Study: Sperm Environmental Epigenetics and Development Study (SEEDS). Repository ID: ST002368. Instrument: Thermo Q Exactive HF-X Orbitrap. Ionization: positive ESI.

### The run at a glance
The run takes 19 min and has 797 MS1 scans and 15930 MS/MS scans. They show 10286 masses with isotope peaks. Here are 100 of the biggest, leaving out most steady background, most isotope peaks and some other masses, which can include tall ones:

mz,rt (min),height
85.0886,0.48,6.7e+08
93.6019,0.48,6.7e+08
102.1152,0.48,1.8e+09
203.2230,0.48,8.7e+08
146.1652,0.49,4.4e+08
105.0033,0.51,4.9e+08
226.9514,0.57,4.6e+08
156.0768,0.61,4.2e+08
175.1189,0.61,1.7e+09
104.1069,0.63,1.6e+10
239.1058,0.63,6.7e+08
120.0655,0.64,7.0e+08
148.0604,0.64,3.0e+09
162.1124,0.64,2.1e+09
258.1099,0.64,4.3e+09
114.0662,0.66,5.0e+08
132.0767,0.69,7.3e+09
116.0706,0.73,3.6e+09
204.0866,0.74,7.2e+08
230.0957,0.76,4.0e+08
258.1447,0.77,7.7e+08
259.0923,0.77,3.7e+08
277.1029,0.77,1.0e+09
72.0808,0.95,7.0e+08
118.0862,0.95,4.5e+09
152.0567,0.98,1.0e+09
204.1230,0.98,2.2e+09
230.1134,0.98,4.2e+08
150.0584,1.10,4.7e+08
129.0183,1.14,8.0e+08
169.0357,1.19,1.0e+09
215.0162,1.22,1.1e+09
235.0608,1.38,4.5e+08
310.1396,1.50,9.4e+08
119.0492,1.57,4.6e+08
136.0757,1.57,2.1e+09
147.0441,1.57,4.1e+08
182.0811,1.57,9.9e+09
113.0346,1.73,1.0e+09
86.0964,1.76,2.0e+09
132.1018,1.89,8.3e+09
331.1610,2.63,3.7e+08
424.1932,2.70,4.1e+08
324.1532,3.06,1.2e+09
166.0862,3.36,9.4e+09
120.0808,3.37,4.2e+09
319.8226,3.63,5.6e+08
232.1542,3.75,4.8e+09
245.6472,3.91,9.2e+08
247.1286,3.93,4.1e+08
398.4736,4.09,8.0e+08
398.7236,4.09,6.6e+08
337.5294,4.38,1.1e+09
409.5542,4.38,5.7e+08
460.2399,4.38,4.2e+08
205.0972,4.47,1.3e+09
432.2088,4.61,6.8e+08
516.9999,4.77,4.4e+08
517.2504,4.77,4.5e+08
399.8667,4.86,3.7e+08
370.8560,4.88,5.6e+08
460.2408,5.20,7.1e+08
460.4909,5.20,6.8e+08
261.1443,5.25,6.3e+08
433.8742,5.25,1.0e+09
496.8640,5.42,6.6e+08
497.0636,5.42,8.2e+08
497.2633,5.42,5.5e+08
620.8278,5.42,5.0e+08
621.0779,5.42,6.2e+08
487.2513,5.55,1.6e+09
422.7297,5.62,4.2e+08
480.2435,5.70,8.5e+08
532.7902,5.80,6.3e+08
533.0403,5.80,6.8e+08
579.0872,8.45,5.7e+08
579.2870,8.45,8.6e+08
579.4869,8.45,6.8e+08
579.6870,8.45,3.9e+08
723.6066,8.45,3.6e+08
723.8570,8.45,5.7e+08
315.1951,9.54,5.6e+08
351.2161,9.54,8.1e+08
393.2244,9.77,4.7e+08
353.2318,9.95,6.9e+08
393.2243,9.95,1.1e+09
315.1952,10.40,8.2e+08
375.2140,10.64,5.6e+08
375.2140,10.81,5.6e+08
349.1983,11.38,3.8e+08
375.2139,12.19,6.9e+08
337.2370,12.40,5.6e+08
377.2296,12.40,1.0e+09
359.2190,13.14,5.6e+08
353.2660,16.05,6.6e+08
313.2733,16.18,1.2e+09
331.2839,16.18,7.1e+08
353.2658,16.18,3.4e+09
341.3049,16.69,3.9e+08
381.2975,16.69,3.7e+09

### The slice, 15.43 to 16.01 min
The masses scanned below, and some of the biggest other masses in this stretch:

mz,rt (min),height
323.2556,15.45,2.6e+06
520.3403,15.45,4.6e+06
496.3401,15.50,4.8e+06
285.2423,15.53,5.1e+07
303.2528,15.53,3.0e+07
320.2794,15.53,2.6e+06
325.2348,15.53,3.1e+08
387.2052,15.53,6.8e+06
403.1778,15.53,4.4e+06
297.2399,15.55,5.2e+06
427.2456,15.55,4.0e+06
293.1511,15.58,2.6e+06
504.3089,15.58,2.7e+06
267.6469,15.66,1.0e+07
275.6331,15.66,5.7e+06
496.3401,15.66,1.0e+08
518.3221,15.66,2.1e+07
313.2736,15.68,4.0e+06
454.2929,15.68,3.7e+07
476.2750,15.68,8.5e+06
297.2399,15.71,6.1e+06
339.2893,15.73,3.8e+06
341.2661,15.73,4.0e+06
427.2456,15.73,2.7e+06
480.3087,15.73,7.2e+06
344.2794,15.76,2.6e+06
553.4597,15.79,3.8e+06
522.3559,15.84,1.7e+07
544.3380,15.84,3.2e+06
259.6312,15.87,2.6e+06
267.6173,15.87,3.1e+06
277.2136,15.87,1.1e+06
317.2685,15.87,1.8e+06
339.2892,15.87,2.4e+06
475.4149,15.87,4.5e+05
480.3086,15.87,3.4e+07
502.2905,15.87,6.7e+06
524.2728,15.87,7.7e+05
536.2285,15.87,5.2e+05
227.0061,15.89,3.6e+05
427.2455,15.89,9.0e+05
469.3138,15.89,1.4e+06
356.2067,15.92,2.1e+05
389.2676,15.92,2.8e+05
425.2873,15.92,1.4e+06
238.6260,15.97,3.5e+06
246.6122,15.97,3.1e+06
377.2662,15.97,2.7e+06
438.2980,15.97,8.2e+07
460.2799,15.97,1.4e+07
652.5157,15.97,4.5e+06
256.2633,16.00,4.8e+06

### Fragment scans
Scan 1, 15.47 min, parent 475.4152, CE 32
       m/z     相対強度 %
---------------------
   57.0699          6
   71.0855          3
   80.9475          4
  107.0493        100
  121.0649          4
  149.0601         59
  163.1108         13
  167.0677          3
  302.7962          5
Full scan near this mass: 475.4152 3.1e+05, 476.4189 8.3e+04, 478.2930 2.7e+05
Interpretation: Likely octadecyl 3-(3-tert-butyl-4-hydroxyphenyl)propanoate, CCCCCCCCCCCCCCCCCCOC(=O)CCc1ccc(O)c(C(C)(C)C)c1 or a close isomer (C31H54O3, [M+H]+). Likely class: Fatty Acyls.
Annotated peaks: 57.0699 = C4H9+; 107.0493 = C7H7O+; 121.0649 = C8H9O+; 149.0601 = C9H9O2+

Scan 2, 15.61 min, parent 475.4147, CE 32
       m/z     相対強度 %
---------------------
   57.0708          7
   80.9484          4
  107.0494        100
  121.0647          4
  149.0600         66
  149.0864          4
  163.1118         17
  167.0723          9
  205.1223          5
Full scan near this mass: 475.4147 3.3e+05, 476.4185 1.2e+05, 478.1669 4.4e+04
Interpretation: Likely octadecyl 3-(3-tert-butyl-4-hydroxyphenyl)propanoate, CCCCCCCCCCCCCCCCCCOC(=O)CCc1ccc(O)c(C(C)(C)C)c1 or a close isomer (C31H54O3, [M+H]+). Likely class: Fatty Acyls.
Annotated peaks: 57.0708 = C4H9+; 107.0494 = C7H7O+; 149.0600 = C9H9O2+; 163.1118 = C11H15O+; 205.1223 = C13H17O2+

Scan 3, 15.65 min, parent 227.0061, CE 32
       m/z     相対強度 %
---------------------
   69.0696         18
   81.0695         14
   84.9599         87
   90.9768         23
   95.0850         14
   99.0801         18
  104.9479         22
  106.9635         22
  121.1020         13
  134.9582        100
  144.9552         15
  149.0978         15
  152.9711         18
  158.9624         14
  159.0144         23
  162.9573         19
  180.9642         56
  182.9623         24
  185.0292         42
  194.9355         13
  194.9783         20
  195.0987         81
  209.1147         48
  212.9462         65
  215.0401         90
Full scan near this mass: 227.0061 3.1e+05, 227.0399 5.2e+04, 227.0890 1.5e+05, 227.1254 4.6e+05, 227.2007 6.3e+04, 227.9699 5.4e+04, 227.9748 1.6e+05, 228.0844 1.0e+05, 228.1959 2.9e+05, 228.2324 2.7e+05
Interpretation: Precursor loses C2H6O to 180.9642. No formula scored well. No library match. The spectrum may be mixed.

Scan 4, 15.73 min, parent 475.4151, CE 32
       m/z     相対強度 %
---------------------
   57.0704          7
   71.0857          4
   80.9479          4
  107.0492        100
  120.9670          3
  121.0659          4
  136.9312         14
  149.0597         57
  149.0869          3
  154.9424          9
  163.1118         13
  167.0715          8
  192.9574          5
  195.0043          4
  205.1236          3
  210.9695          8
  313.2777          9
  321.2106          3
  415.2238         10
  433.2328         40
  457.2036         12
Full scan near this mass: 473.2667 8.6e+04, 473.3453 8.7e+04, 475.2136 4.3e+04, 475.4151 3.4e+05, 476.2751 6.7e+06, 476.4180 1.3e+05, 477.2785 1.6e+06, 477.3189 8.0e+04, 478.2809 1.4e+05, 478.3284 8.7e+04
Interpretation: Ion formula probably C31H55O3+. This scan alone may not settle the call.
Annotated peaks: 57.0704 = C4H9+; 107.0492 = C7H7O+; 149.0597 = C9H9O2+; 163.1118 = C11H15O+
Candidates for C31H54O3 [M+H]+, with the chance of each: octadecyl 3-(3-tert-butyl-4-hydroxyphenyl)propanoate, CCCCCCCCCCCCCCCCCCOC(=O)CCc1ccc(O)c(C(C)(C)C)c1, p=0.16; CCCCCCCCCCCCCCCCCCCCCCOC(=O)CCc1ccc(O)cc1 (in silico), p=0.03; something else, p=0.81

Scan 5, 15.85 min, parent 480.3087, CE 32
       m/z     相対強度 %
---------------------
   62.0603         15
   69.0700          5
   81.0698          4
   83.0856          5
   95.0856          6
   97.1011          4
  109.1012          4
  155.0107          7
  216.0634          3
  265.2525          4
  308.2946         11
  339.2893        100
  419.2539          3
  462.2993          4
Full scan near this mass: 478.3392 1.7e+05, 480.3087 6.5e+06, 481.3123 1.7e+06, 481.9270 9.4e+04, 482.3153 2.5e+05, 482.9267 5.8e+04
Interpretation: Level 3: LPE 18:1 | C23H46NO7P | [M+H]+.
Annotated peaks: 62.0603 = C2H8NO+; 69.0700 = C5H9+; 81.0698 = C6H9+; 83.0856 = C6H11+; 95.0856 = C7H11+; 155.0107 = C3H8O5P+; 308.2946 = C20H38NO+; 339.2893 = C21H39O3+; 462.2993 = C23H45NO6P+ (H2O lost)

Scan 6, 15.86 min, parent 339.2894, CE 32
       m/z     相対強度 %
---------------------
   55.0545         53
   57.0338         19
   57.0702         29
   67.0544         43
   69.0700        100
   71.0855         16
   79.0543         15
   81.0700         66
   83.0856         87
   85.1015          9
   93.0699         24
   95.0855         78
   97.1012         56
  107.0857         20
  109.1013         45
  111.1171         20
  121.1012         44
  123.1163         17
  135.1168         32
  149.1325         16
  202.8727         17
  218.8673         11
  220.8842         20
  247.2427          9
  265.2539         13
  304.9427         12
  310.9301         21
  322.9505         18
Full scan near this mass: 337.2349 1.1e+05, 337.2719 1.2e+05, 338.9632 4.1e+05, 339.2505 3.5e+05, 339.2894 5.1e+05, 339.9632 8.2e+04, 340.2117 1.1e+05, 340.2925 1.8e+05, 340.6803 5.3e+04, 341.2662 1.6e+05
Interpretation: Appears at about the same time as scan 5, which has this ion among its fragments, so it may be a piece formed before the scan. From this scan alone: Composition C21H39O3+; not identified further. Likely class: Glycerolipids. Possibly formed in the source.
Annotated peaks: 55.0545 = C4H7+; 57.0338 = C3H5O+; 57.0702 = C4H9+; 67.0544 = C5H7+; 69.0700 = C5H9+; 71.0855 = C5H11+; 79.0543 = C6H7+; 81.0700 = C6H9+; 83.0856 = C6H11+; 85.1015 = C6H13+; 93.0699 = C7H9+; 95.0855 = C7H11+; 97.1012 = C7H13+; 107.0857 = C8H11+; 109.1013 = C8H13+; 111.1171 = C8H15+; 121.1012 = C9H13+; 123.1163 = C9H15+; 135.1168 = C10H15+; 149.1325 = C11H17+; 247.2427 = C18H31+ (C3H8O3 lost)

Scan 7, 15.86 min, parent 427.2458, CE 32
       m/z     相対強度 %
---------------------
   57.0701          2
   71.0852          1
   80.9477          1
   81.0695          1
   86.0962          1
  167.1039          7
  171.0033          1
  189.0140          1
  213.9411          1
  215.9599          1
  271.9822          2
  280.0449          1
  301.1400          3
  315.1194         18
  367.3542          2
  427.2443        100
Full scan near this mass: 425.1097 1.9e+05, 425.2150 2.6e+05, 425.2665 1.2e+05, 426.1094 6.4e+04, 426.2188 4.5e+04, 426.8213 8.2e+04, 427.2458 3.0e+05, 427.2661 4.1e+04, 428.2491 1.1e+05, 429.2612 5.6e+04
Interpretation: Ion C24H36NaO5+, likely [M+Na]+ of C24H36O5; structure open. Likely class: Benzene and substituted derivatives.
Annotated peaks: 57.0701 = C4H9+; 71.0852 = C5H11+; 81.0695 = C6H9+; 167.1039 = C8H16NaO2+; 315.1194 = C16H20NaO5+; 427.2443 = precursor
Candidates for C24H36O5 [M+Na]+, with the chance of each: CCCCC(CC)COC(=O)c1ccccc1C(=O)OCC(CC)CCC(C)=O (in silico), p=0.08; 2-O-octanoyl 1-O-octyl benzene-1,2-dicarboxylate, CCCCCCCCOC(=O)c1ccccc1C(=O)OC(=O)CCCCCCC, p=0.05; something else, p=0.87

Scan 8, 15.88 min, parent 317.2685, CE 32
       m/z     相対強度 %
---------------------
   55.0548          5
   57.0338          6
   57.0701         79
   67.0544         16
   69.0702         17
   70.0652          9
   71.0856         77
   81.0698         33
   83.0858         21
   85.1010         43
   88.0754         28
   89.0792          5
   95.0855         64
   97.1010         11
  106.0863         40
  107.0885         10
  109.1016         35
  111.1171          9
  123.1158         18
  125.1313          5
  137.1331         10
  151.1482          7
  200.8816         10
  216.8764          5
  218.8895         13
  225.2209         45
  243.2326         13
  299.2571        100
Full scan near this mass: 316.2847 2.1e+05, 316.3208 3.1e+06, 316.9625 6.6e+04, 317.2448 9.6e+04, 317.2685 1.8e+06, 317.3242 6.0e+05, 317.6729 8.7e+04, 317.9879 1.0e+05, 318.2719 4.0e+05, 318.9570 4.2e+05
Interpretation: Composition C18H37O4+; not identified further. Likely class: Glycerolipids.
Annotated peaks: 55.0548 = C4H7+; 57.0338 = C3H5O+; 57.0701 = C4H9+; 67.0544 = C5H7+; 69.0702 = C5H9+; 71.0856 = C5H11+; 81.0698 = C6H9+; 83.0858 = C6H11+; 85.1010 = C6H13+; 95.0855 = C7H11+; 97.1010 = C7H13+; 109.1016 = C8H13+; 111.1171 = C8H15+; 137.1331 = C10H17+; 151.1482 = C11H19+; 225.2209 = C15H29O+ (C3H8O3 lost); 243.2326 = C15H31O2+ (C3H6O2 lost)

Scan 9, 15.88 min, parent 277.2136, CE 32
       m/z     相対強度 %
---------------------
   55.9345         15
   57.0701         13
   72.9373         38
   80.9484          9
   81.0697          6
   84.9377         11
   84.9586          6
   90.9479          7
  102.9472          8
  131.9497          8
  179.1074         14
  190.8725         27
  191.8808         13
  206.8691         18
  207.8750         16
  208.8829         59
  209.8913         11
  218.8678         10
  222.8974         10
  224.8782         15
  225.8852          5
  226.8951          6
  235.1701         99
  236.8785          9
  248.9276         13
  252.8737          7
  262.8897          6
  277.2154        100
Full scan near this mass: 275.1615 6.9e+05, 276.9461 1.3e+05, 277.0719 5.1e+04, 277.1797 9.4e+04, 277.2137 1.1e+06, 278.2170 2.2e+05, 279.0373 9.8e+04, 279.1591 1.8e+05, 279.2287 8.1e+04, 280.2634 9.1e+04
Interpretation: Ion formula probably C18H29O2+.

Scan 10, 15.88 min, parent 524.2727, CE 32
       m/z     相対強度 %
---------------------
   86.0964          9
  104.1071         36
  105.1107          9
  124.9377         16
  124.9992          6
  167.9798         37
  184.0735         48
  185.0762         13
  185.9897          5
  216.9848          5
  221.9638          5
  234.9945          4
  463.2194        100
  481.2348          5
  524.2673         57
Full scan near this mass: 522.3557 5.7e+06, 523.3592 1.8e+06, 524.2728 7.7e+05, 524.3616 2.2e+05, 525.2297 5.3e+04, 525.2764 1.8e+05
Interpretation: Elutes with scan 5, and together they fit one molecule, C23H46NO7P, as [M+H]+ there and [M+2Na-H]+ here. Going by this scan only: Fragments with one fitting formula: 104.1071 C5H14NO+, 86.0964 C5H12N+. Commonly read as 104.1071 (choline), though other structures fit. No formula scored well. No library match.

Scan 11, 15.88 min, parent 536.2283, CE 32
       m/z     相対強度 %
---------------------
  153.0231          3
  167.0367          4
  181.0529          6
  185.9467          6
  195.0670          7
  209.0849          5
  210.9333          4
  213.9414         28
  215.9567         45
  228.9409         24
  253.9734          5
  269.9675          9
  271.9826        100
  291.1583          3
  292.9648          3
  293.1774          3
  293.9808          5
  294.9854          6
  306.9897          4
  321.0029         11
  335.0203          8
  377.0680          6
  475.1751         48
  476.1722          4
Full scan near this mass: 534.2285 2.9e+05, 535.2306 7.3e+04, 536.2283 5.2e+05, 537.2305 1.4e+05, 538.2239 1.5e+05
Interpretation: Formula candidates: C25H39NNaO8S+, score 0.15. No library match.

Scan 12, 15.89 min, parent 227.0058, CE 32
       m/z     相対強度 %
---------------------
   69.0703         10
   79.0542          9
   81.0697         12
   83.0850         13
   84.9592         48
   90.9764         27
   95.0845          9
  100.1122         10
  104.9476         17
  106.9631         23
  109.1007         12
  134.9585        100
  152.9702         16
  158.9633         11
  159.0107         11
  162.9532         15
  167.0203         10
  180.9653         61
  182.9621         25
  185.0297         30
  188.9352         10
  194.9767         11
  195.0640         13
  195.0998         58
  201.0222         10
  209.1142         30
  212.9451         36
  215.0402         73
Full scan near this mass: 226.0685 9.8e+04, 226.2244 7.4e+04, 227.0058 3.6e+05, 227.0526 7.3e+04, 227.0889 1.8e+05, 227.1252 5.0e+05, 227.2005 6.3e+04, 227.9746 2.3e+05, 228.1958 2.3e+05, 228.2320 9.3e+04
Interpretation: No formula scored well. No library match. The spectrum may be mixed.

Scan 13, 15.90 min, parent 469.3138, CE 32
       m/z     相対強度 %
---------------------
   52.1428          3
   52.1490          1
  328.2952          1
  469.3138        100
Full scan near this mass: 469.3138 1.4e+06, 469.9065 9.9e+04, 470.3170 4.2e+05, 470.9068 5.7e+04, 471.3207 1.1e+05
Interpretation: Ion formula probably C22H47NO7P+. What was isolated is the M+1 isotope of that ion.

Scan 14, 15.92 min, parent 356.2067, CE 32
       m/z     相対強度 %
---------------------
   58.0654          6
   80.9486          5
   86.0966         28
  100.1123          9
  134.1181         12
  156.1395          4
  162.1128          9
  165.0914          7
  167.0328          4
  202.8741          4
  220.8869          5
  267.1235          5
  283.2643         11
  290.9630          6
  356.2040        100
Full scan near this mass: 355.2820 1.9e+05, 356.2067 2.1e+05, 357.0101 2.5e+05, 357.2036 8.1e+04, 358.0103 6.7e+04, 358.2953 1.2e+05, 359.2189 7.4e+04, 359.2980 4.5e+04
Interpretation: Fragments with one fitting formula: 165.0914 C10H13O2+, 162.1128 C7H16NO3+, 134.1181 C6H16NO2+, 100.1123 C6H14N+, 86.0966 C5H12N+, 58.0654 C3H8N+. Commonly read as 86.0966 (leucine or isoleucine immonium), though other structures fit. No formula scored well. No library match.

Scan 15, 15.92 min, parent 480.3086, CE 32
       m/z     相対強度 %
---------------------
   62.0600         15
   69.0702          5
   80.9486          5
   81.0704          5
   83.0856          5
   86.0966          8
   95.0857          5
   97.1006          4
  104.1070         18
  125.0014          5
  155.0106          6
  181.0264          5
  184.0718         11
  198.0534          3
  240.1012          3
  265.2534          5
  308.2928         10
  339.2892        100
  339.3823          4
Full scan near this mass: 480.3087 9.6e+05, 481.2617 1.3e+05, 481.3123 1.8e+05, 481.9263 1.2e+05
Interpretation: Composition C23H47NO7P+; not identified further. Likely class: Glycerophospholipids.
Annotated peaks: 62.0600 = C2H8NO+; 69.0702 = C5H9+; 81.0704 = C6H9+; 83.0856 = C6H11+; 86.0966 = C5H12N+; 95.0857 = C7H11+; 97.1006 = C7H13+; 104.1070 = C5H14NO+; 155.0106 = C3H8O5P+; 181.0264 = C5H10O5P+; 265.2534 = C18H33O+; 339.2892 = C21H39O3+

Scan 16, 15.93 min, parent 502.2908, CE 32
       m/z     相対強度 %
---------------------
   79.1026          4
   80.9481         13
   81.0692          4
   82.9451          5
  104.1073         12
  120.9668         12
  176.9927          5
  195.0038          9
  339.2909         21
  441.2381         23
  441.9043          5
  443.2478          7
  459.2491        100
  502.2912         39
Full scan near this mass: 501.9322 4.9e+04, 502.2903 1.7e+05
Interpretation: Elutes with scan 5, and together they fit one molecule, C23H46NO7P, as [M+H]+ there and [M+Na]+ here. Tentative: LPE 18:1 (C23H46NO7P, [M+Na]+). (lysophosphatidylethanolamine).
Annotated peaks: 176.9927 = C3H7NaO5P+; 195.0038 = C3H9NaO6P+; 339.2909 = C21H39O3+; 441.2381 = C21H39NaO6P+ (C2H7NO lost); 459.2491 = C21H41NaO7P+ (C2H5N lost); 502.2912 = precursor

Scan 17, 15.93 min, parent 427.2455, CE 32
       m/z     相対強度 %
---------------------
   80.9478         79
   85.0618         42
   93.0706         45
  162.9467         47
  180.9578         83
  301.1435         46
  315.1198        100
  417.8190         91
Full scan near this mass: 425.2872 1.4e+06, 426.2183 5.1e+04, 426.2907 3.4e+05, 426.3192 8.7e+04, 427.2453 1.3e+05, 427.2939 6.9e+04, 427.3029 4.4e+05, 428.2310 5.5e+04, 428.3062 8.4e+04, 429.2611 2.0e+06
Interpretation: Composition C24H36NaO5+; not identified further. This scan alone may not settle the call. The spectrum may be mixed.

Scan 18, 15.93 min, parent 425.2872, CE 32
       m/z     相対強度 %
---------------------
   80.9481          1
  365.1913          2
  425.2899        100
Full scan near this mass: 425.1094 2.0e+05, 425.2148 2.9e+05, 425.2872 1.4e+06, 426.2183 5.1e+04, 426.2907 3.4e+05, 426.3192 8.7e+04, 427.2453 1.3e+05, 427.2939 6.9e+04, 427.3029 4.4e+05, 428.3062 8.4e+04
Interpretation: Composition C22H42NaO6+; not identified further. Another ion of the same compound would help confirm this.

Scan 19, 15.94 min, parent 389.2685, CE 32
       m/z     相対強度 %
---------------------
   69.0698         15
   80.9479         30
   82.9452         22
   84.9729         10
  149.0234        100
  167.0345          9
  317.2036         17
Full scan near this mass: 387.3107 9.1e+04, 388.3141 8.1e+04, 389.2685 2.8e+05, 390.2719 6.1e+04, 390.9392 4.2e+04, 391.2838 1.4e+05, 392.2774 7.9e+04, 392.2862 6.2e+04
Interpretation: Ion formula probably C24H37O4+. Likely class: Benzene and substituted derivatives.
Annotated peaks: 69.0698 = C5H9+; 149.0234 = C8H5O3+; 167.0345 = C8H7O4+

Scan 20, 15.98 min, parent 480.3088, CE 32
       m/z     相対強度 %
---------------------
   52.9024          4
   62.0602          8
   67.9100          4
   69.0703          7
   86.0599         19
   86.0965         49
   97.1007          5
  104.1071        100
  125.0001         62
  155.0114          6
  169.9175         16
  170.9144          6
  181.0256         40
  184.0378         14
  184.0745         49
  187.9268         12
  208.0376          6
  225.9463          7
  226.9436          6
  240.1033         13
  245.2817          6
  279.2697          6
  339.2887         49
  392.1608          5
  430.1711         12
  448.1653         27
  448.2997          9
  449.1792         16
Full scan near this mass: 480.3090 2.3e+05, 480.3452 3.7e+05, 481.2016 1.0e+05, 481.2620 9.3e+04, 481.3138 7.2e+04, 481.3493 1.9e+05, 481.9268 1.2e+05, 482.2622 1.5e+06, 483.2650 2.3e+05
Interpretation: Composition C23H47NO7P+; not identified further. Likely class: Glycerophospholipids.
Annotated peaks: 62.0602 = C2H8NO+; 69.0703 = C5H9+; 86.0599 = C4H8NO+; 86.0965 = C5H12N+; 97.1007 = C7H13+; 104.1071 = C5H14NO+; 125.0001 = C2H6O4P+; 155.0114 = C3H8O5P+; 181.0256 = C5H10O5P+; 184.0378 = C4H11NO5P+; 208.0376 = C6H11NO5P+; 339.2887 = C21H39O3+

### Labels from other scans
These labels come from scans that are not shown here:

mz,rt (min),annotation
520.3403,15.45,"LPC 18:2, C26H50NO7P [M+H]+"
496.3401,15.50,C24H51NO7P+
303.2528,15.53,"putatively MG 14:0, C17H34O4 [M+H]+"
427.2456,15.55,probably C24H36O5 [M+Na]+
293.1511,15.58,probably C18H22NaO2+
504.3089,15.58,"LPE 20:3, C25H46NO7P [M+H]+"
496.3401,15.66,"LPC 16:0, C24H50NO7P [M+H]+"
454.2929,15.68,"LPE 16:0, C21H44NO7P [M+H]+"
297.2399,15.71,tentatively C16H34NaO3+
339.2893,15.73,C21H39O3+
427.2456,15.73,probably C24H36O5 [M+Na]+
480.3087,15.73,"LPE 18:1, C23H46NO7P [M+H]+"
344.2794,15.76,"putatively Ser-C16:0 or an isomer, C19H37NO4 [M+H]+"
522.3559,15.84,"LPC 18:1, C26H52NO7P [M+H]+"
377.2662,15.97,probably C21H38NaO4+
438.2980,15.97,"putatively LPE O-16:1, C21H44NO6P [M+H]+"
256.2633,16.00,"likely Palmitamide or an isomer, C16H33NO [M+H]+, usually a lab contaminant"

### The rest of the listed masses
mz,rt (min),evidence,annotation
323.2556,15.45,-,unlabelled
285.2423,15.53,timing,probably [M+H-H2O]+ of the molecule that gives 303.2528 (putatively MG 14:0)
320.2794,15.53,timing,probably [M+NH4]+ of the molecule that gives 303.2528 (putatively MG 14:0)
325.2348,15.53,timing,probably [M+Na]+ of the molecule that gives 303.2528 (putatively MG 14:0)
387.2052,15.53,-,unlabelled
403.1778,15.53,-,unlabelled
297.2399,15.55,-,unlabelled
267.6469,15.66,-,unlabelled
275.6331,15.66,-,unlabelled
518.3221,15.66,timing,probably [M+Na]+ of the molecule that gives 496.3401 (LPC 16:0)
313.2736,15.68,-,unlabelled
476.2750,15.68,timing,probably [M+Na]+ of the molecule that gives 454.2929 (LPE 16:0)
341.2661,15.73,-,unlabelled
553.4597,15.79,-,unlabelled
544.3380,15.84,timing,probably [M+Na]+ of the molecule that gives 522.3559 (LPC 18:1)
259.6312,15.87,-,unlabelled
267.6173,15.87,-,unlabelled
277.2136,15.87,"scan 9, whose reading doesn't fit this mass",unlabelled
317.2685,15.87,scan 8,C18H37O4+
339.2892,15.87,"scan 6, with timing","C21H39O3+, probably an in-source fragment of the molecule that gives 480.3086 (LPE 18:1)"
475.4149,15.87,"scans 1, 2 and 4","likely octadecyl 3-(3-tert-butyl-4-hydroxyphenyl)propanoate or an isomer, C31H54O3 [M+H]+, usually a lab contaminant"
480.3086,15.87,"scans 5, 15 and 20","LPE 18:1, C23H46NO7P [M+H]+"
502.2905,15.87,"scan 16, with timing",probably [M+Na]+ of the molecule that gives 480.3086 (LPE 18:1)
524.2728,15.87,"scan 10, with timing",probably [M+2Na-H]+ of the molecule that gives 480.3086 (LPE 18:1)
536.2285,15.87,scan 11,unlabelled
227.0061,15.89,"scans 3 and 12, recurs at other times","unlabelled (perhaps background, or a peak's tail)"
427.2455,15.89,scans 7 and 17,probably C24H36O5 [M+Na]+
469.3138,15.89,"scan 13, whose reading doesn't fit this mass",unlabelled
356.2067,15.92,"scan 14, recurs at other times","unlabelled (perhaps background, or a peak's tail)"
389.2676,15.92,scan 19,tentatively C24H37O4+
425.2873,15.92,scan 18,probably C22H42NaO6+
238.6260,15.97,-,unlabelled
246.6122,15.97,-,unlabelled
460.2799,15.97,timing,probably [M+Na]+ of the molecule that gives 438.2980 (putatively LPE O-16:1)
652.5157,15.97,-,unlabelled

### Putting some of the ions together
- At 15.53 min, 4 masses probably come from one molecule, putatively MG 14:0 (C17H34O4): 303.2528 [M+H]+, 325.2348 [M+Na]+, 320.2794 [M+NH4]+ and 285.2423 [M+H-H2O]+.
- At 15.66 min, 2 masses probably come from one molecule, LPC 16:0 (C24H50NO7P): 496.3401 [M+H]+ and 518.3221 [M+Na]+.
- At 15.68 min, 2 masses probably come from one molecule, LPE 16:0 (C21H44NO7P): 454.2929 [M+H]+ and 476.2750 [M+Na]+.
- At 15.84 min, 2 masses probably come from one molecule, LPC 18:1 (C26H52NO7P): 522.3559 [M+H]+ and 544.3380 [M+Na]+.
- At 15.87 min, 4 masses probably come from one molecule, LPE 18:1 (C23H46NO7P): 480.3086 [M+H]+, 502.2905 [M+Na]+, 524.2728 [M+2Na-H]+ and 339.2892 fragment.
- At 15.97 min, 2 masses probably come from one molecule, putatively LPE O-16:1 (C21H44NO6P): 438.2980 [M+H]+ and 460.2799 [M+Na]+.